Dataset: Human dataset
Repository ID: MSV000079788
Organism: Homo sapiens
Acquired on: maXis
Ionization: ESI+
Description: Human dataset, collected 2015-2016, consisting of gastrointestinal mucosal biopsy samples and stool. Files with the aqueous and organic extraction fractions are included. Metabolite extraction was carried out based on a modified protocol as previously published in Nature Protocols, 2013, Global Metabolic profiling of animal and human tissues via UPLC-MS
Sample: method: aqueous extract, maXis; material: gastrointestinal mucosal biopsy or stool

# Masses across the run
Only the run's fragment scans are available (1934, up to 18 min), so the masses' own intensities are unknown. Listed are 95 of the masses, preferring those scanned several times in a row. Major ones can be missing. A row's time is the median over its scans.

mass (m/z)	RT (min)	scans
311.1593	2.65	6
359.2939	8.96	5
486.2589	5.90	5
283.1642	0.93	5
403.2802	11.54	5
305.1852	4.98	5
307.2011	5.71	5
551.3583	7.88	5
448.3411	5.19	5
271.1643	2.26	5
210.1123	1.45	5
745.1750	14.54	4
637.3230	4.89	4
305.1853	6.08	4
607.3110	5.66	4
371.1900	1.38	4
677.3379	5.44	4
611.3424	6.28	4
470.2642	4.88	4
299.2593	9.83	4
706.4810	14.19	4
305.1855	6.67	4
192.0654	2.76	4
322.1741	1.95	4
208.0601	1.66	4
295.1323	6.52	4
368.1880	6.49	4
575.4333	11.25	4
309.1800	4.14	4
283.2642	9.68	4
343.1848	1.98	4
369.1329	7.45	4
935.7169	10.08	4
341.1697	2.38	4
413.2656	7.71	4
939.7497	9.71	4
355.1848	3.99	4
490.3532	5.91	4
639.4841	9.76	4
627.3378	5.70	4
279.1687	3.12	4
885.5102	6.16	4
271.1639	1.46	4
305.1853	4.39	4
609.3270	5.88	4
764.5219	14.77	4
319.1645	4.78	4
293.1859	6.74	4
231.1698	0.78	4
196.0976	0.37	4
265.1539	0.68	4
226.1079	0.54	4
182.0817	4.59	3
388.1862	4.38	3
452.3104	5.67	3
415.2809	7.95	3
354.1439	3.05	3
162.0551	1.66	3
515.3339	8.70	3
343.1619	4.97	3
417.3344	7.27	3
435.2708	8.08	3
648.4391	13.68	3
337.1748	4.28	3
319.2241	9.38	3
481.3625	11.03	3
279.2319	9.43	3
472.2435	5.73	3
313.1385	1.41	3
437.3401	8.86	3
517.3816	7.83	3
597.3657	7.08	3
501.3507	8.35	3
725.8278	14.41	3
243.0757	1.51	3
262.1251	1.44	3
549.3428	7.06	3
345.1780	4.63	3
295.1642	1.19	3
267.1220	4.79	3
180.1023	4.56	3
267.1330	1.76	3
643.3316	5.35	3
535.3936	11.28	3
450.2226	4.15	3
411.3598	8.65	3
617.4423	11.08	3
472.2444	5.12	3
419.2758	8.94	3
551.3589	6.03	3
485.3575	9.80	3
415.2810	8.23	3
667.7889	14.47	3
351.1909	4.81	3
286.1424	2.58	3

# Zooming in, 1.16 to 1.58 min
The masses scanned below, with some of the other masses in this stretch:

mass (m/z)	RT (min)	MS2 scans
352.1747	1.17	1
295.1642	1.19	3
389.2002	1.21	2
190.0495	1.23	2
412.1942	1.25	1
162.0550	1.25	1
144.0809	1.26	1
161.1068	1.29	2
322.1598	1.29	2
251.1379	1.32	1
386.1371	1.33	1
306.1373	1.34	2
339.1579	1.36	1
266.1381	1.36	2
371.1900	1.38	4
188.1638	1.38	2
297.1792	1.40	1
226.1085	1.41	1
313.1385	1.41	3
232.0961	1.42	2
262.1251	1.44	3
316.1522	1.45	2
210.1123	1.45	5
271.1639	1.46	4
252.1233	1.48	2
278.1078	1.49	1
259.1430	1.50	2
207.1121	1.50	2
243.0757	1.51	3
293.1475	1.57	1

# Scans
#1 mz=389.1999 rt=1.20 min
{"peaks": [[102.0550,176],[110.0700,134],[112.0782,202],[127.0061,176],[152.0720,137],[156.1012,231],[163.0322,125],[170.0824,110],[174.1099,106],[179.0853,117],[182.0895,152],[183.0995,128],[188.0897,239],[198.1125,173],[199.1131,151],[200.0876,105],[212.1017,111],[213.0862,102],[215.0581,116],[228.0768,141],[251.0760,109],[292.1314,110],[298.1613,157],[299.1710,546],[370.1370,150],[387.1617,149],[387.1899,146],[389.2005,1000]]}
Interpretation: Low-mass fragments fit 102.0550 C4H8NO2+.

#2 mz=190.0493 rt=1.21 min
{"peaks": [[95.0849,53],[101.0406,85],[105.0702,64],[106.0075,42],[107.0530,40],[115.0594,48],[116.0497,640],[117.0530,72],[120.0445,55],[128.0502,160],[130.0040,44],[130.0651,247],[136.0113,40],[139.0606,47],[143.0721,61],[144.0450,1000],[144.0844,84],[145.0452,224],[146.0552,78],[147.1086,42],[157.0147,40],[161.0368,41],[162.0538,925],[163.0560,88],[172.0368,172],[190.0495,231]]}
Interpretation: [M+H]+ of C10H7NO3, probably Kynurenic acid, O=C(O)c1cc(=O)c2ccccc2[nH]1. Class: Quinolines and derivatives.
Structure candidates for C10H7NO3 [M+H]+, most likely first: Kynurenic acid, O=C(O)c1cc(=O)c2ccccc2[nH]1, p=0.83 | none of these, p=0.17
Peak assignments: 116.0497 C8H6N+ (C2H2O3 lost) | 120.0445 C7H6NO+ (C3H2O2 lost) | 128.0502 C9H6N+ (CH2O3 lost) | 144.0450 C9H6NO+ (CH2O2 lost) | 162.0538 C9H8NO2+ (CO lost) | 190.0495 C10H8NO3+ (precursor)

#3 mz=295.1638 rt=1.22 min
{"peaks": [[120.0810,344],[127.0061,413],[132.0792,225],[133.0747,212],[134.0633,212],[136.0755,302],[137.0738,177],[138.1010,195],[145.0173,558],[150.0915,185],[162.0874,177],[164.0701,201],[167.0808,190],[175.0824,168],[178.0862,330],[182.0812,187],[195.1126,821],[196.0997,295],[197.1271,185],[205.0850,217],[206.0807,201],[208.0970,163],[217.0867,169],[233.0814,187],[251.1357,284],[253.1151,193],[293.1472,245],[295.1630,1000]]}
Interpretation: Tentative composition C15H23N2O4+. This scan alone may not settle the call.

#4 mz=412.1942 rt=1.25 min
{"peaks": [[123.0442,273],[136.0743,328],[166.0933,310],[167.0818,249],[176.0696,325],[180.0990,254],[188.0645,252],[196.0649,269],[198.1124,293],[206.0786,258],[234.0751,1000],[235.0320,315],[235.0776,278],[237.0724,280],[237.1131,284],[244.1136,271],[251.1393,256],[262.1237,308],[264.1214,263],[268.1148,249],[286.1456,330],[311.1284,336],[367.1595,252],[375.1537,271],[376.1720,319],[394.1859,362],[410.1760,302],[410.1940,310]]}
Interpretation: Neutral losses: H2O to 394.1859.

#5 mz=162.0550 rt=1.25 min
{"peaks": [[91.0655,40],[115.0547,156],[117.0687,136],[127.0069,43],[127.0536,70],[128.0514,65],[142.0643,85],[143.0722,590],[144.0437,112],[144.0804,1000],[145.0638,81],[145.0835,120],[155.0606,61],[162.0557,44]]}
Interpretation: Tentative composition C9H8NO2+. Possibly formed in the source. Much of the strong signal is not assigned to this ion.

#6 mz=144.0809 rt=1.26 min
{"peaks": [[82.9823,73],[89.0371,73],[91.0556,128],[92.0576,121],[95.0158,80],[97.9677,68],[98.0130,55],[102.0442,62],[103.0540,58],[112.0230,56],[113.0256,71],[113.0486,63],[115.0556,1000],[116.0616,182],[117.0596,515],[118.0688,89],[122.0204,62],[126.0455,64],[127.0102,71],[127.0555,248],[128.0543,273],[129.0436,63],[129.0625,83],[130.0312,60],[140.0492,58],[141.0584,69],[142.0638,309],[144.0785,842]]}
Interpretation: Neutral losses: NH3 to 127.0555. Low-mass fragments fit 127.0555 C10H7+, 103.0540 C8H7+.

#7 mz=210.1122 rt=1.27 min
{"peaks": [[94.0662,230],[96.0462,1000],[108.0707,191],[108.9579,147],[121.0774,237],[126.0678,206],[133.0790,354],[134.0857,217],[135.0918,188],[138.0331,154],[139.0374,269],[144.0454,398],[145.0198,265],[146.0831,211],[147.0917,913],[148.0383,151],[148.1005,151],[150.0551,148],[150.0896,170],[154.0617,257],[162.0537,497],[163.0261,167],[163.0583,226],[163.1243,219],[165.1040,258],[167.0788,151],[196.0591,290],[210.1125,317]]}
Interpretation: C11H16NO3+; most likely C11H15NO3 as [M+H]+. No structure assigned. Much of the strong signal is not assigned to this ion.

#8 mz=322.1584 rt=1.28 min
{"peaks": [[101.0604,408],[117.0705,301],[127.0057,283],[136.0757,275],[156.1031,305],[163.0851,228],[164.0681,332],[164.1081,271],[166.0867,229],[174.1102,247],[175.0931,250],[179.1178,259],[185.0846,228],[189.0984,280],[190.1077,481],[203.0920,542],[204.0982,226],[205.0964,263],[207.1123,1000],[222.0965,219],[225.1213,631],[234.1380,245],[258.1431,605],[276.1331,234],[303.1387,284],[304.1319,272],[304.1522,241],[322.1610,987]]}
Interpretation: Neutral losses: CH2O2 + H2O to 258.1431. Low-mass fragments fit 164.1081 C10H14NO+, 156.1031 C8H14NO2+, 117.0705 C9H9+, 101.0604 C5H9O2+.

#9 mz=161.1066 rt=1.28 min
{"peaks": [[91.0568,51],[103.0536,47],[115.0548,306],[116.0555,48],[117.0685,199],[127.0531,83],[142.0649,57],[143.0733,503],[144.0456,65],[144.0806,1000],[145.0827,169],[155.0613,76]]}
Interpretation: [M+H]+ of C10H12N2, probably Tryptamine, NCCc1c[nH]c2ccccc12. Class: Indoles and derivatives.
Structure candidates for C10H12N2 [M+H]+, most likely first: Tryptamine, NCCc1c[nH]c2ccccc12, p=0.83 | none of these, p=0.17
Peak assignments: 103.0536 C8H7+ (C2H6N2 lost) | 115.0548 C9H7+ (CH6N2 lost) | 143.0733 C10H9N+• | 144.0806 C10H10N+ (NH3 lost)

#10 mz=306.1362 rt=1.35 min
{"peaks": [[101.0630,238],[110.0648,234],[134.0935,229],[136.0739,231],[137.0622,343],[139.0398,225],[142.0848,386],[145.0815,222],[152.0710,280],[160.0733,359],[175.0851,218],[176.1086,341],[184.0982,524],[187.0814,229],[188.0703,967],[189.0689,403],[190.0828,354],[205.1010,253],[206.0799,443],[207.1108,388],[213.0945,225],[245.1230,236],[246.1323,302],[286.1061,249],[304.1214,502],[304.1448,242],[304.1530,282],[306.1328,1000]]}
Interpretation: No annotation.

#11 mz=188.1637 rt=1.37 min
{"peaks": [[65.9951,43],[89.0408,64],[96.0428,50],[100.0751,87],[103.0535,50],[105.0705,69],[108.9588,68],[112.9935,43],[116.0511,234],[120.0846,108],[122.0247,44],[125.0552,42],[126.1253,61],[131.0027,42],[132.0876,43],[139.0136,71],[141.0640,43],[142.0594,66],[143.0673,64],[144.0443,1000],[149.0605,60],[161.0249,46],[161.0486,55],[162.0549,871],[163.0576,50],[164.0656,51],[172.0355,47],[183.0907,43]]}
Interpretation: Tentative composition C10H22NO2+. Much of the strong signal is not assigned to this ion.

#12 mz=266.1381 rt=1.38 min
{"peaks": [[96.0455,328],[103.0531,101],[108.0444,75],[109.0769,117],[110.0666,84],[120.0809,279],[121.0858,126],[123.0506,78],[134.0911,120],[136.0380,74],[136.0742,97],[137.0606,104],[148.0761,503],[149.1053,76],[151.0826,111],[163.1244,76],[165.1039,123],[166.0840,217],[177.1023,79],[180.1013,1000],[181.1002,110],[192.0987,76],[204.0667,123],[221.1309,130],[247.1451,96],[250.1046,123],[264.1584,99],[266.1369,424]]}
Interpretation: Tentative composition C14H20NO4+.
Peak assignments: 96.0455 C5H6NO+ | 103.0531 C8H7+ | 108.0444 C6H6NO+ | 120.0809 C8H10N+ | 137.0606 C8H9O2+ | 148.0761 C9H10NO+ | 180.1013 C10H14NO2+ (C4H6O2 lost) | 204.0667 C11H10NO3+ | 266.1369 C14H20NO4+ (precursor)

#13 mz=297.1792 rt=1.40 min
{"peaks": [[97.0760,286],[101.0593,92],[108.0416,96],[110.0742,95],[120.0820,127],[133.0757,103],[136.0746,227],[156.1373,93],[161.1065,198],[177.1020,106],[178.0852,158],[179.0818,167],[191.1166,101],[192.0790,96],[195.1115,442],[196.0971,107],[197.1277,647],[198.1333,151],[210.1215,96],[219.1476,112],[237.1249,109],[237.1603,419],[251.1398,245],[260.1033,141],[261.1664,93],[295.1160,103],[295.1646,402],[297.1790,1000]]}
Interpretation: Neutral losses: C2H4O2 to 237.1603. Low-mass fragments fit 133.0757 C8H9N2+, 97.0760 C5H9N2+. Candidate ion formulas, none certain: C15H25N2O4+, score 0.30.

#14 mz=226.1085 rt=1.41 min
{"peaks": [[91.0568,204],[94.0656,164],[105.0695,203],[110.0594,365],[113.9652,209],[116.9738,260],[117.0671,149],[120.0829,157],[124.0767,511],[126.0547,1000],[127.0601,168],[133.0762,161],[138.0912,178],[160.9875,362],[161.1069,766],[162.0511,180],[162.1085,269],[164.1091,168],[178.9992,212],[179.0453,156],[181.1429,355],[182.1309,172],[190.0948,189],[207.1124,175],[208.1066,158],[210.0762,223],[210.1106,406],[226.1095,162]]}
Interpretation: Tentative composition C11H16NO4+. This scan alone may not settle the call. Much of the strong signal is not assigned to this ion.

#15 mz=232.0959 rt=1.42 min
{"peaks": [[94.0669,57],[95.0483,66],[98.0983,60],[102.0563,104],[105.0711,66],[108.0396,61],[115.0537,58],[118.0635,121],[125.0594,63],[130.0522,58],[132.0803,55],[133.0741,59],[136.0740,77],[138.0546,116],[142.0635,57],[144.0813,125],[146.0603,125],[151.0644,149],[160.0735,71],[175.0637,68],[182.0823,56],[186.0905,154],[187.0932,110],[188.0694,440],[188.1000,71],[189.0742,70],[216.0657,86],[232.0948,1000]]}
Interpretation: Neutral losses: CH2O2 to 186.0905. Low-mass fragments fit 144.0813 C10H10N+, 105.0711 C8H9+.

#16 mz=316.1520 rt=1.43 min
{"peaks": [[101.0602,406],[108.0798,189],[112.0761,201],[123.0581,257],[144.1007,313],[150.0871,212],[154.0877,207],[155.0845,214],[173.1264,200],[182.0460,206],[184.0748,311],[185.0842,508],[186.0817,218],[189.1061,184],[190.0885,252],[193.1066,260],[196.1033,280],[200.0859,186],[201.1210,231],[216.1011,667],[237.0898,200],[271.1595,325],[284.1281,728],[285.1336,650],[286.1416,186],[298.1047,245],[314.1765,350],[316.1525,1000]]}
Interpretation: Neutral losses: CH2O to 286.1416, CH4O to 284.1281.

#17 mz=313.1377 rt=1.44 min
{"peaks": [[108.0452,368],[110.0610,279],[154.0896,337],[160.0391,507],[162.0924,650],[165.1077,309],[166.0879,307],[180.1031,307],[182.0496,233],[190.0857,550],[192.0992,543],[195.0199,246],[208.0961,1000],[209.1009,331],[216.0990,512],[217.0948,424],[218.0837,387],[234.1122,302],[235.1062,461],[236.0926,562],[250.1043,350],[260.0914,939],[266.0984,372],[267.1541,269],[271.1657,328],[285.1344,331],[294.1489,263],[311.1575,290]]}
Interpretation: Tentative composition C14H21N2O6+. This scan alone may not settle the call.
Peak assignments: 108.0452 C6H6NO+ | 110.0610 C6H8NO+ | 160.0391 C9H6NO2+ | 162.0924 C10H12NO+ | 180.1031 C10H14NO2+ | 190.0857 C11H12NO2+ | 208.0961 C11H14NO3+ | 234.1122 C13H16NO3+ (CH5NO3 lost) | 235.1062 C12H15N2O3+ (C2H6O3 lost) | 236.0926 C12H14NO4+ (C2H7NO2 lost) | 260.0914 C14H14NO4+ (2 H2O + NH3 lost)

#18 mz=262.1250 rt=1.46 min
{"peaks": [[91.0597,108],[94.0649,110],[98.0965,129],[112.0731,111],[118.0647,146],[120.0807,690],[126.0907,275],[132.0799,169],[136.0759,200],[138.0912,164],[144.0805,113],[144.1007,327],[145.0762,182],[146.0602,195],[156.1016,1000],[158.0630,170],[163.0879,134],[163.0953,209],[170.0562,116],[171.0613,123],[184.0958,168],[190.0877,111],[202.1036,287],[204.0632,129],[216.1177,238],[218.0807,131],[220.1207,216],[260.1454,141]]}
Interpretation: Neutral losses: C2H4O2 to 202.1036, C3H9NO2 to 171.0613. Low-mass fragments fit 144.0805 C10H10N+, 120.0807 C8H10N+, 118.0647 C8H8N+, 98.0965 C6H12N+, 94.0649 C6H8N+. Often a marker: 120.0807 (phenylalanine immonium); isomers are possible.

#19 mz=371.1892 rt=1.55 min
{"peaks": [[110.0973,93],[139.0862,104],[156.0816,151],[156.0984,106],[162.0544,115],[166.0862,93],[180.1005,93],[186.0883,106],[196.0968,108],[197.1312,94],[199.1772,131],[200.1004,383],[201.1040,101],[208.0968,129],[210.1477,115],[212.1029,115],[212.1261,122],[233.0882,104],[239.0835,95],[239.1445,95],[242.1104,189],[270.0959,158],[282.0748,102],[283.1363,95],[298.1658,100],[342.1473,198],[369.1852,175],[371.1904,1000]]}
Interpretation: Low-mass fragments fit 156.0816 C11H10N+, 110.0973 C7H12N+.

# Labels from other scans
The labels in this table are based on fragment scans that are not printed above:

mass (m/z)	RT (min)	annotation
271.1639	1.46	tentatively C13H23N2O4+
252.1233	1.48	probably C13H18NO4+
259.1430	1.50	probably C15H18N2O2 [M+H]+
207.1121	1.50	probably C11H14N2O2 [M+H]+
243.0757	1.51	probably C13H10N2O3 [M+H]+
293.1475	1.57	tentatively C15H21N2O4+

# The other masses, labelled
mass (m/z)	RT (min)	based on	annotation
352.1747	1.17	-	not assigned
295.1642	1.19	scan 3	tentatively C15H23N2O4+
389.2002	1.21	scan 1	not assigned
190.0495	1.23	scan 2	likely Kynurenic acid, C10H7NO3 [M+H]+
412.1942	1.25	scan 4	not assigned
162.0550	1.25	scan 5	tentatively C9H8NO2+ (the spectrum may be mixed)
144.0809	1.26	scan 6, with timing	probably [M+H-NH3]+ of the molecule that gives 161.1068 (likely Tryptamine)
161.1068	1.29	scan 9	likely Tryptamine, C10H12N2 [M+H]+
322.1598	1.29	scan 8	not assigned
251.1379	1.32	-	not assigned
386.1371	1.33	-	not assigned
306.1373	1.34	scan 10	not assigned
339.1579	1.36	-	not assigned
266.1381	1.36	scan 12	tentatively C14H20NO4+
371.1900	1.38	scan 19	not assigned
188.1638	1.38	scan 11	tentatively C10H22NO2+ (the spectrum may be mixed)
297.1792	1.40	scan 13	not assigned
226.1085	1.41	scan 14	tentatively C11H16NO4+ (the spectrum may be mixed)
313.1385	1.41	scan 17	tentatively C14H21N2O6+
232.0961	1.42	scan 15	not assigned
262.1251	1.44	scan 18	not assigned
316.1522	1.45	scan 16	not assigned
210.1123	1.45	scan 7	probably C11H15NO3 [M+H]+ (the spectrum may be mixed)
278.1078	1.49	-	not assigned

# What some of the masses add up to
- At 1.29 min, 2 masses probably come from one molecule, likely Tryptamine (C10H12N2): 161.1068 [M+H]+ and 144.0809 [M+H-NH3]+.